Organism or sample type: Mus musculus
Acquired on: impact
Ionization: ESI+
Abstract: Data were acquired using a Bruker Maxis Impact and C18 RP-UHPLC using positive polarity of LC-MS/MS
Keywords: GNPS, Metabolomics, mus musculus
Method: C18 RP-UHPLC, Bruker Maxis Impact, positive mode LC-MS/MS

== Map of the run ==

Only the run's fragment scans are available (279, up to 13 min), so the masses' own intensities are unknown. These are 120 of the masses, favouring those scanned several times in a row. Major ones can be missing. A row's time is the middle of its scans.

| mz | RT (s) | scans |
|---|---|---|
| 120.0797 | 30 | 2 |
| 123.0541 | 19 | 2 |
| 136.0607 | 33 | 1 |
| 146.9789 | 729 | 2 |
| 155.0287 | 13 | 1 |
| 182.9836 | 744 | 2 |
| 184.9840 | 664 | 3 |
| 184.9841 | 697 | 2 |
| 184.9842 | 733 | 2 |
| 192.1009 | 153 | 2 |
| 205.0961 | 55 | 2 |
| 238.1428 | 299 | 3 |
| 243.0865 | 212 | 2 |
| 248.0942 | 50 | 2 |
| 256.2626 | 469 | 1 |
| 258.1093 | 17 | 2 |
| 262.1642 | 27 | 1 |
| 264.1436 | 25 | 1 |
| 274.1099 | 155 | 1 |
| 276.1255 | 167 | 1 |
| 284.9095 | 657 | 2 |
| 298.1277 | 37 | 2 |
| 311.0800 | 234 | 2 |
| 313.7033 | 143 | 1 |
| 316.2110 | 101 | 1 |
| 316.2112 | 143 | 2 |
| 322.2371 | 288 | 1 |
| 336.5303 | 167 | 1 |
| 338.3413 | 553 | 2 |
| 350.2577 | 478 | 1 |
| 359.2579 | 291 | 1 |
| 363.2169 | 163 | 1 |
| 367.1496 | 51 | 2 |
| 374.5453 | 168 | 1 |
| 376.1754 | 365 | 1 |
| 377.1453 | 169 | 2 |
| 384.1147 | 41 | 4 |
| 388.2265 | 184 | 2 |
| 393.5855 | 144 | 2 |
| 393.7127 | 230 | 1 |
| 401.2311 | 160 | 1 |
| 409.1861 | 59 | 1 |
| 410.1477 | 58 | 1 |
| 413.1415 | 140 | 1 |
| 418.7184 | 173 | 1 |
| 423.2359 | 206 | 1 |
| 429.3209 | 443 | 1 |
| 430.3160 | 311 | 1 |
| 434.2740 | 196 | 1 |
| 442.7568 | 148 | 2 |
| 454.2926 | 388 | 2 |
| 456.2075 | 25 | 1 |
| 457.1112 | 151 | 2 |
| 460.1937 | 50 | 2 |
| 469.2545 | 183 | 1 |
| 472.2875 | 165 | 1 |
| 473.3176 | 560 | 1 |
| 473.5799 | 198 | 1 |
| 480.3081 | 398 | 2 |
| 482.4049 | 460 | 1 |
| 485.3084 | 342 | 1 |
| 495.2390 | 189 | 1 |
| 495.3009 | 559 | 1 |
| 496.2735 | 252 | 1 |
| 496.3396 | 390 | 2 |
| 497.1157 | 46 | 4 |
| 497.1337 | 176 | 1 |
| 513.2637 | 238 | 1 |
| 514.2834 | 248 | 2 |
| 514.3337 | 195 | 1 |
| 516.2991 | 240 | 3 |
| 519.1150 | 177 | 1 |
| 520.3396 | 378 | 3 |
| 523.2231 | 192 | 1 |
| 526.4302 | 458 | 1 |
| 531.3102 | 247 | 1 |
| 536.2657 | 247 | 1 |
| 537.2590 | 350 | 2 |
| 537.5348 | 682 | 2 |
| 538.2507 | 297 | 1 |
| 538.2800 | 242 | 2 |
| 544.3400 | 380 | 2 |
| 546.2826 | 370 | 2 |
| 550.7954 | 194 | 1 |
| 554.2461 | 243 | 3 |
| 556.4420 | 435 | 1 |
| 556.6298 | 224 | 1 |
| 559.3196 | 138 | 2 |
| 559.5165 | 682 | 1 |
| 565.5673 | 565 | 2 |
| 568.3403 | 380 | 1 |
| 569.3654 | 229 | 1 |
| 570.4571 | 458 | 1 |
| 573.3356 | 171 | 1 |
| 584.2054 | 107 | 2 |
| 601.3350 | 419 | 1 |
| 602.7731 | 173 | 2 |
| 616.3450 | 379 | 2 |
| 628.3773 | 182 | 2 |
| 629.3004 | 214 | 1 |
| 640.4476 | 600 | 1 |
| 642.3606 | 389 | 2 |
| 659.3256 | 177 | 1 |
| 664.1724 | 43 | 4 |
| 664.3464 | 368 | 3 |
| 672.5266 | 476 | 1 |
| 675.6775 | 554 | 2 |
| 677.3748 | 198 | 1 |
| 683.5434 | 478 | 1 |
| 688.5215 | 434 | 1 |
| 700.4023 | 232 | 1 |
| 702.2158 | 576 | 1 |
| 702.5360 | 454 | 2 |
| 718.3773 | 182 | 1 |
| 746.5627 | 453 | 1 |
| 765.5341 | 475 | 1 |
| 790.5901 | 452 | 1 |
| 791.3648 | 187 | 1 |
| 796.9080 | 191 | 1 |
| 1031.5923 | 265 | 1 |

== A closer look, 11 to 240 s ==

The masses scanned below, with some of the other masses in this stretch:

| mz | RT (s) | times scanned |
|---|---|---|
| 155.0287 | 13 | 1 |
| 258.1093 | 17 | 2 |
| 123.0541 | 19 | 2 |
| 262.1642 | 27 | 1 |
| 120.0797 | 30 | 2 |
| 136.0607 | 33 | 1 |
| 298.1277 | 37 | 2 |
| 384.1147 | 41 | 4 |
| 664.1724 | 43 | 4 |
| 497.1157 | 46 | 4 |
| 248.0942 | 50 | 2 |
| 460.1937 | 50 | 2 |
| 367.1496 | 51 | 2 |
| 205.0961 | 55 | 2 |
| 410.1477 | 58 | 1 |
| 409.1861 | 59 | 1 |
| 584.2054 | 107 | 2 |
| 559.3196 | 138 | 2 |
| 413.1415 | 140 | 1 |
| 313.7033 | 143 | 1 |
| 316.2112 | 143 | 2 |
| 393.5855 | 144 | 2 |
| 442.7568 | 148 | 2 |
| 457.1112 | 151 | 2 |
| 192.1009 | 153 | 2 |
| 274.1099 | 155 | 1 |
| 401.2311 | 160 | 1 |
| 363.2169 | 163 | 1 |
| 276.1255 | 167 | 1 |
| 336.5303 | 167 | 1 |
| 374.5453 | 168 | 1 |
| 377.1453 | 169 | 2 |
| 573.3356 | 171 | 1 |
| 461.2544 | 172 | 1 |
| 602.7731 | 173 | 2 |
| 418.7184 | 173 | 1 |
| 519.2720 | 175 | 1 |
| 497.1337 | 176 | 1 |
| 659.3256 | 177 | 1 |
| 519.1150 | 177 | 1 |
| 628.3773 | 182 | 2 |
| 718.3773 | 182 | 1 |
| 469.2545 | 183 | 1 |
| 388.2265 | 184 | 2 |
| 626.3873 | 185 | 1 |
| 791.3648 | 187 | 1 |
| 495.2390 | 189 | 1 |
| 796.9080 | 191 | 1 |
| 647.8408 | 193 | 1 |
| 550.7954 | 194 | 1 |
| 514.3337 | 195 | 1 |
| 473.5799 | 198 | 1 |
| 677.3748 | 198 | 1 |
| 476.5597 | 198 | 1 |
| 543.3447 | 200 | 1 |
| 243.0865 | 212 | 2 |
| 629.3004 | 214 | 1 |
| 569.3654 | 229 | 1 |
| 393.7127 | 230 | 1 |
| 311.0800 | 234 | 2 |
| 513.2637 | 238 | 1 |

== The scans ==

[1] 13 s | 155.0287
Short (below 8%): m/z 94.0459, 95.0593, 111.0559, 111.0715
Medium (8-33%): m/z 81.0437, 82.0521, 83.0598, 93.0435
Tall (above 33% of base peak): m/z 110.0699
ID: Low-mass fragments fit 83.0598 C4H7N2+. No formula scored well. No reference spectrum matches.

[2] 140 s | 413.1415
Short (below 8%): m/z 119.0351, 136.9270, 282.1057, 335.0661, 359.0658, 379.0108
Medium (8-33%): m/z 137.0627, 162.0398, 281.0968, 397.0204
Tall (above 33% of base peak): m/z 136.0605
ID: Likely N6-Threonylcarbamoyladenosine, CC(O)C(NC(=O)Nc1ncnc2c1ncn2C1OC(CO)C(O)C1O)C(=O)O (C15H20N6O8, [M+H]+). Class: Purine nucleosides.
Ranked candidates for C15H20N6O8 [M+H]+:
  N6-Threonylcarbamoyladenosine, CC(O)C(NC(=O)Nc1ncnc2c1ncn2C1OC(CO)C(O)C1O)C(=O)O 72%
  not listed 28%
Peaks:
  136.0605 C5H6N5+ protonated adenine
  162.0398 C6H4N5O+
  281.0968 C10H13N6O4+ (*n1cnc2c(NC(=O)NC(C(=O)O)C(C)O)ncnc21)

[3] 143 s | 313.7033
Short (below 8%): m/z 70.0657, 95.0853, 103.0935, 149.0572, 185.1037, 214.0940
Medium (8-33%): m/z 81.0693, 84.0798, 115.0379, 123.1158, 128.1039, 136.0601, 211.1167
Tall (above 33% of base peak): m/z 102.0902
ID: Low-mass fragments fit 95.0853 C7H11+, 84.0798 C5H10N+, 81.0693 C6H9+. No formula scored well. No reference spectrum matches.

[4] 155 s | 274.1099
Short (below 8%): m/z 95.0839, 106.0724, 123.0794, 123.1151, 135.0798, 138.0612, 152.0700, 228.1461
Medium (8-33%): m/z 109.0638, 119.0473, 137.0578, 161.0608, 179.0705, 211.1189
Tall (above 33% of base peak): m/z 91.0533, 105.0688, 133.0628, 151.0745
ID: Tentative composition C12H20NO4S+. A better scan would help confirm this.
Peaks:
  91.0533 C7H7+ loss of C5H13NO4S
  95.0839 C7H11+ loss of C5H9NO4S
  105.0688 C8H9+ loss of C4H11NO4S
  109.0638 C7H9O+ loss of C5H11NO3S
  119.0473 C8H7O+
  123.0794 C8H11O+ loss of C4H9NO3S
  123.1151 C9H15+ loss of C3H5NO4S
  135.0798 C9H11O+ loss of C3H9NO3S
  137.0578 C8H9O2+ loss of C4H11NO2S
  151.0745 C9H11O2+ loss of C3H9NO2S
  152.0700 C8H10NO2+ loss of C4H10O2S
  211.1189 C11H17NO3+•

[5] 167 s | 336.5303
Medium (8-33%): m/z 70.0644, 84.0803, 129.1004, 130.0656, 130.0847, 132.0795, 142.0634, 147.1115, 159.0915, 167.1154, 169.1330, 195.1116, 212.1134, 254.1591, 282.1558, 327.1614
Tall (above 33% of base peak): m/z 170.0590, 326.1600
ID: Low-mass fragments fit 132.0795 C9H10N+, 84.0803 C5H10N+, 70.0644 C4H8N+. No formula scored well. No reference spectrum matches.

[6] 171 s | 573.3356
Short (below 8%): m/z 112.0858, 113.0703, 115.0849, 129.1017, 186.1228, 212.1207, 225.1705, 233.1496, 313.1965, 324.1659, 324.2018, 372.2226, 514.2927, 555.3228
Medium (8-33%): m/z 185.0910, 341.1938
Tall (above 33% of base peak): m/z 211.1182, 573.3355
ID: Low-mass fragments fit 129.1017 C6H13N2O+, 115.0849 C5H11N2O+, 112.0858 C5H10N3+. No formula scored well. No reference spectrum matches.

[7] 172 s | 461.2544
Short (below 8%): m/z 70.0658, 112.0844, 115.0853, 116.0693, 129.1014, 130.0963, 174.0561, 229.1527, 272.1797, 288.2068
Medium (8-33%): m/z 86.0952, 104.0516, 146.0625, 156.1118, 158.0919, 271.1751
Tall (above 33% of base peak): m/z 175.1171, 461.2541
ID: Low-mass fragments fit 156.1118 C7H14N3O+, 130.0963 C5H12N3O+, 129.1014 C6H13N2O+, 116.0693 C5H10NO2+, 115.0853 C5H11N2O+, 86.0952 C5H12N+. No formula scored well. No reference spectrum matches.

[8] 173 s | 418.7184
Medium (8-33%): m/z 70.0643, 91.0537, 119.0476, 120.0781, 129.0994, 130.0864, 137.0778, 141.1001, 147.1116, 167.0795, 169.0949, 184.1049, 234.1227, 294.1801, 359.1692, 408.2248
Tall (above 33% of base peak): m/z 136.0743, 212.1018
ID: Low-mass fragments fit 147.1116 C6H15N2O2+, 91.0537 C7H7+, 70.0643 C4H8N+. No formula scored well. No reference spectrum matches.

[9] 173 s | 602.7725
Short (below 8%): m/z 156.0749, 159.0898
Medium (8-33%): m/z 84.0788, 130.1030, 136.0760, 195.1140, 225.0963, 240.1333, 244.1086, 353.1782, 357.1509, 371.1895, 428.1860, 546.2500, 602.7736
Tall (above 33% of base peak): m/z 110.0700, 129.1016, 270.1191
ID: Low-mass fragments fit 159.0898 C10H11N2+, 156.0749 C6H10N3O2+, 129.1016 C6H13N2O+, 110.0700 C5H8N3+. No formula scored well. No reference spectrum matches.

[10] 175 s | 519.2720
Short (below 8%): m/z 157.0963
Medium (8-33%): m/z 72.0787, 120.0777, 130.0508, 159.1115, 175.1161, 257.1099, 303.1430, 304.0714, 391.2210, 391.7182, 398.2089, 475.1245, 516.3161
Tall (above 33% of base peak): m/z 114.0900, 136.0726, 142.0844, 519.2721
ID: No formula scored well. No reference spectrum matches.

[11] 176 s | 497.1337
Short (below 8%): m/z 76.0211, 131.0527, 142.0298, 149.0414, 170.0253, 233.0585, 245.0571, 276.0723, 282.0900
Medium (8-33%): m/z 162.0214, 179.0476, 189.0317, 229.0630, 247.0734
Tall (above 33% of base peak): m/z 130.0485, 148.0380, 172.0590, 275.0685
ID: Likely formula C20H24N4O9S ([M+H]+, ion C20H25N4O9S+). Class: Carboxylic acids and derivatives.
Ranked candidates for C20H24N4O9S [M+H]+:
  CC(=O)NC(CCC(=O)NC(CSC(=O)c1ccccc1NC=O)C(=O)NCC(=O)O)C(=O)O (in silico) 10%
  not listed 90%
Peaks:
  76.0211 C2H6NS+
  130.0485 C5H8NO3+
  148.0380 C8H6NO2+
  162.0214 C5H8NO3S+
  170.0253 C7H8NO2S+
  172.0590 C7H10NO4+

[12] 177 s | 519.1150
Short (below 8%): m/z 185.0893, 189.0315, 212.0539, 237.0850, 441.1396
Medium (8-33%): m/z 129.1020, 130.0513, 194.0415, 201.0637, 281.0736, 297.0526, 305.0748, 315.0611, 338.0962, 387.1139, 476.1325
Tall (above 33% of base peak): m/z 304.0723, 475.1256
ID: Appears at about the same time as scan 11, and together they fit one molecule, C20H24N4O9S, as [M+H]+ there and [M+Na]+ here. The ion is then C20H24N4NaO9S+.
Peaks:
  129.1020 C6H13N2O+
  130.0513 C8H6N2+•
  185.0893 C6H14N2NaO3+
  194.0415 C7H9NNaO4+
  212.0539 C9H10NO5+
  237.0850 C11H13N2O4+

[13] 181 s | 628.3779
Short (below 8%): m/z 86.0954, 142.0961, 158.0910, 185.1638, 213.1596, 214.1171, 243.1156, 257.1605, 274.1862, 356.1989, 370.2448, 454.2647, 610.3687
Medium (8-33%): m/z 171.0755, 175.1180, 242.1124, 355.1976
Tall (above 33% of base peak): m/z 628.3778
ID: Low-mass fragments fit 158.0910 C6H12N3O2+, 86.0954 C5H12N+. No formula scored well. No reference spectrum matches.

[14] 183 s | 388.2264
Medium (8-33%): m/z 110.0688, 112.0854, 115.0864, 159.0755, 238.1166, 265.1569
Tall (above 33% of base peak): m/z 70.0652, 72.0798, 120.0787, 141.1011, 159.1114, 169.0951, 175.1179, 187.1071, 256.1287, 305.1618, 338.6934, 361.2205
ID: Low-mass fragments fit 159.0755 C6H11N2O3+, 115.0864 C5H11N2O+, 112.0854 C5H10N3+, 72.0798 C4H10N+, 70.0652 C4H8N+. Formula candidates: C18H34N3O4S+, score 0.17. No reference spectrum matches.

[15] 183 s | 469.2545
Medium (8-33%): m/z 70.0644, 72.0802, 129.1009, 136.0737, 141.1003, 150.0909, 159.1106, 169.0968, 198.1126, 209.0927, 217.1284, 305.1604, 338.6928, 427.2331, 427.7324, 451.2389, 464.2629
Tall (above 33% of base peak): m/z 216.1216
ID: Low-mass fragments fit 150.0909 C9H12NO+, 72.0802 C4H10N+, 70.0644 C4H8N+. No formula scored well. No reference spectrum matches.

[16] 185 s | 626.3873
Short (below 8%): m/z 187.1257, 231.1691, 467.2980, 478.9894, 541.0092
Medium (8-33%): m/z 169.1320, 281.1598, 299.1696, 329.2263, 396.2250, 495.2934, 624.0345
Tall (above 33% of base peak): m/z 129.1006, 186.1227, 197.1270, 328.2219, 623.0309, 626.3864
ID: Likely formula C29H51N7O8 ([M+H]+, ion C29H52N7O8+).
Peaks:
  129.1006 C6H13N2O+
  169.1320 C9H17N2O+
  186.1227 C8H16N3O2+
  197.1270 C10H17N2O2+
  231.1691 C11H23N2O3+
  281.1598 C13H21N4O3+
  626.3864 C29H52N7O8+ precursor

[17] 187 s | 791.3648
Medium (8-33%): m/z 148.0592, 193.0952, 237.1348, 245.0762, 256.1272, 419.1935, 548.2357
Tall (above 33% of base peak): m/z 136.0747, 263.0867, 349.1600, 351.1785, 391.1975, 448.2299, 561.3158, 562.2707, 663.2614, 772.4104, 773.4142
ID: No formula scored well. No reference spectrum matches.

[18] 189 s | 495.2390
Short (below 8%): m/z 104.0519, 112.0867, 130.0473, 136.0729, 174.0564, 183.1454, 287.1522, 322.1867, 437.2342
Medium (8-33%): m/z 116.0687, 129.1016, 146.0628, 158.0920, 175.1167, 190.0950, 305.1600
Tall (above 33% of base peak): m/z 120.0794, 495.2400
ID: Low-mass fragments fit 129.1016 C6H13N2O+, 120.0794 C8H10N+. No formula scored well. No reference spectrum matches.

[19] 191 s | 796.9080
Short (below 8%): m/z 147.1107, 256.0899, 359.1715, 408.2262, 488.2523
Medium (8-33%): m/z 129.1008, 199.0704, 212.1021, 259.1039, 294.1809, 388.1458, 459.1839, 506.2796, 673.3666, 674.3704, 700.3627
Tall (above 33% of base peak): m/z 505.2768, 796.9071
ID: No formula scored well. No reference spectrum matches.

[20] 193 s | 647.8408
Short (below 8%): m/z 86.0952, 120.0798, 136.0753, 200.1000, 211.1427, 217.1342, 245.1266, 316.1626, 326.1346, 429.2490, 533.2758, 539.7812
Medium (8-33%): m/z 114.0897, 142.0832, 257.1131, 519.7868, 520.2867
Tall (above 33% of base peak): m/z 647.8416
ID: Low-mass fragments fit 136.0753 C8H10NO+, 120.0798 C8H10N+, 86.0952 C5H12N+. No formula scored well. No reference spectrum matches.

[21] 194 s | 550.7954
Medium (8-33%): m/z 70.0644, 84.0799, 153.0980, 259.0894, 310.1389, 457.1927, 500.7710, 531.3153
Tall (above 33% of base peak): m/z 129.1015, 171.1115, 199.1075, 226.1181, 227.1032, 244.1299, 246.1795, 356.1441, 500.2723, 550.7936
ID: Low-mass fragments fit 129.1015 C6H13N2O+, 84.0799 C5H10N+, 70.0644 C4H8N+. No formula scored well. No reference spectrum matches.

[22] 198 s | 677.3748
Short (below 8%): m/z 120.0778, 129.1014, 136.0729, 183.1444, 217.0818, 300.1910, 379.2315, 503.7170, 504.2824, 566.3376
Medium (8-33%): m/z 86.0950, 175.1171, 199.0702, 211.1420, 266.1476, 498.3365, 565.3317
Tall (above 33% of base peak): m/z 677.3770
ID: Low-mass fragments fit 129.1014 C6H13N2O+, 86.0950 C5H12N+. No formula scored well. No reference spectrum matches.

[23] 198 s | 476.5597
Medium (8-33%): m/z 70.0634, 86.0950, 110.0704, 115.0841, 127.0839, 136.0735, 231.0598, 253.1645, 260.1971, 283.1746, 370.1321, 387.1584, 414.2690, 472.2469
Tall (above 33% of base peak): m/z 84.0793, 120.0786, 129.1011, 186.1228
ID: Low-mass fragments fit 110.0704 C5H8N3+, 86.0950 C5H12N+, 84.0793 C5H10N+. No formula scored well. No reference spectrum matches.

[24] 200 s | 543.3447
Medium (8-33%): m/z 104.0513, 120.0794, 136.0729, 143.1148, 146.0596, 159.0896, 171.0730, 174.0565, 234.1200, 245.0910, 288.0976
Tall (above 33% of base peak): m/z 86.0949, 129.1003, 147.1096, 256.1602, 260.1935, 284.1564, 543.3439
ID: Low-mass fragments fit 159.0896 C10H11N2+, 120.0794 C8H10N+, 86.0949 C5H12N+. No formula scored well. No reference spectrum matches.

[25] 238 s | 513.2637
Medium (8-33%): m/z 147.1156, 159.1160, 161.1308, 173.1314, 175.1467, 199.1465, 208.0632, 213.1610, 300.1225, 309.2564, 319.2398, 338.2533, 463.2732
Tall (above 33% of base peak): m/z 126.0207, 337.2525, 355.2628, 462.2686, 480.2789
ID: Low-mass fragments fit 173.1314 C13H17+, 161.1308 C12H17+, 159.1160 C12H15+, 147.1156 C11H15+. No formula scored well. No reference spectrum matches.

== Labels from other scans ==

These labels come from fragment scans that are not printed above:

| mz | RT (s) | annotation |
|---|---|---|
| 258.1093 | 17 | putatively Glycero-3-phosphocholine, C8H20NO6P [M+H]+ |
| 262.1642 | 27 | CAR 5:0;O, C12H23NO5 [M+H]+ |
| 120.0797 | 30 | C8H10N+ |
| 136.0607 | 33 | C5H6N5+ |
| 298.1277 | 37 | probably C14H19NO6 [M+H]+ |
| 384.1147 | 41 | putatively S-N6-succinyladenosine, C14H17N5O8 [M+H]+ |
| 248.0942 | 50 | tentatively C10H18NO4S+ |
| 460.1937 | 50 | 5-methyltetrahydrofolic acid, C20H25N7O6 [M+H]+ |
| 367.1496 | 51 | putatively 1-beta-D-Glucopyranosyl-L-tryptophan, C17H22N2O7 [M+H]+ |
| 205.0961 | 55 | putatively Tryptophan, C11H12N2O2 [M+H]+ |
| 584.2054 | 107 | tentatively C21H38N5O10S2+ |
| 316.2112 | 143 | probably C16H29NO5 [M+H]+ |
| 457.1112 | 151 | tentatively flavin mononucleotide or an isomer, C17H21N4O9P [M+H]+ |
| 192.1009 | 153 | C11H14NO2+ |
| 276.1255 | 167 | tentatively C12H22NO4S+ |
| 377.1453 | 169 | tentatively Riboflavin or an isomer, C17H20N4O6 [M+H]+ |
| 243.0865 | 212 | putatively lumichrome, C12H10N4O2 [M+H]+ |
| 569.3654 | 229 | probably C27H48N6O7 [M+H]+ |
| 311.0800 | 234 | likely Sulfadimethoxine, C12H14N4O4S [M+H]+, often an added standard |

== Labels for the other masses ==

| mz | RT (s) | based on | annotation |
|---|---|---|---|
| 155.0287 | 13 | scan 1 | no label |
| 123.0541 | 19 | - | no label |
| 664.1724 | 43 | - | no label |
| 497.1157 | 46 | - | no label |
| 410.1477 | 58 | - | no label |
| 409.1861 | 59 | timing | probably [2M+H]+ of the molecule that gives 205.0961 (putatively Tryptophan) |
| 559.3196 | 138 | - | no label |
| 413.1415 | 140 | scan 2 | likely N6-Threonylcarbamoyladenosine, C15H20N6O8 [M+H]+ |
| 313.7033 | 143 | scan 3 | no label |
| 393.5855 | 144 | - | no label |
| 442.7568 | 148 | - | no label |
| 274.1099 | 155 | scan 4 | tentatively C12H20NO4S+ |
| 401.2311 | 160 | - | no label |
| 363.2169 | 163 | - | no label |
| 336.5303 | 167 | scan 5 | no label |
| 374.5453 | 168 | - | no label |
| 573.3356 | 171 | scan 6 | no label |
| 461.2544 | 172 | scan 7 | no label |
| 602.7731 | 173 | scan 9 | no label |
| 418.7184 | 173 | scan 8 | no label |
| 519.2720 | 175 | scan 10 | no label |
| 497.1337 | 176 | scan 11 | probably C20H24N4O9S [M+H]+ |
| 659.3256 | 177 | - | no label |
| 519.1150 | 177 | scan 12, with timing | probably [M+Na]+ of the molecule that gives 497.1337 (C20H24N4O9S) |
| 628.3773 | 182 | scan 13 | no label |
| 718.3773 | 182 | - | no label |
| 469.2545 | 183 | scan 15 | no label |
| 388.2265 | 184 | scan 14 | no label |
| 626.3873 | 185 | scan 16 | probably C29H51N7O8 [M+H]+ |
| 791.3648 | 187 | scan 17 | no label |
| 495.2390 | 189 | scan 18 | no label |
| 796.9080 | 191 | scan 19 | no label |
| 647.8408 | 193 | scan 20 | no label |
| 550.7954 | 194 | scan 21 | no label |
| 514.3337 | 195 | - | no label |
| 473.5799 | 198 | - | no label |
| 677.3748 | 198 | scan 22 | no label |
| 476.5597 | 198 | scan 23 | no label |
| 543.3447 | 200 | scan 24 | no label |
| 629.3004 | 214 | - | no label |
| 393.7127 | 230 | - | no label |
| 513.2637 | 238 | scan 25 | no label |

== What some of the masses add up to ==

- At 55 s, 2 masses probably come from one molecule, putatively Tryptophan (C11H12N2O2): 205.0961 [M+H]+ and 409.1861 [2M+H]+.
- At 176 s, 2 masses probably come from one molecule, C20H24N4O9S: 497.1337 [M+H]+ and 519.1150 [M+Na]+.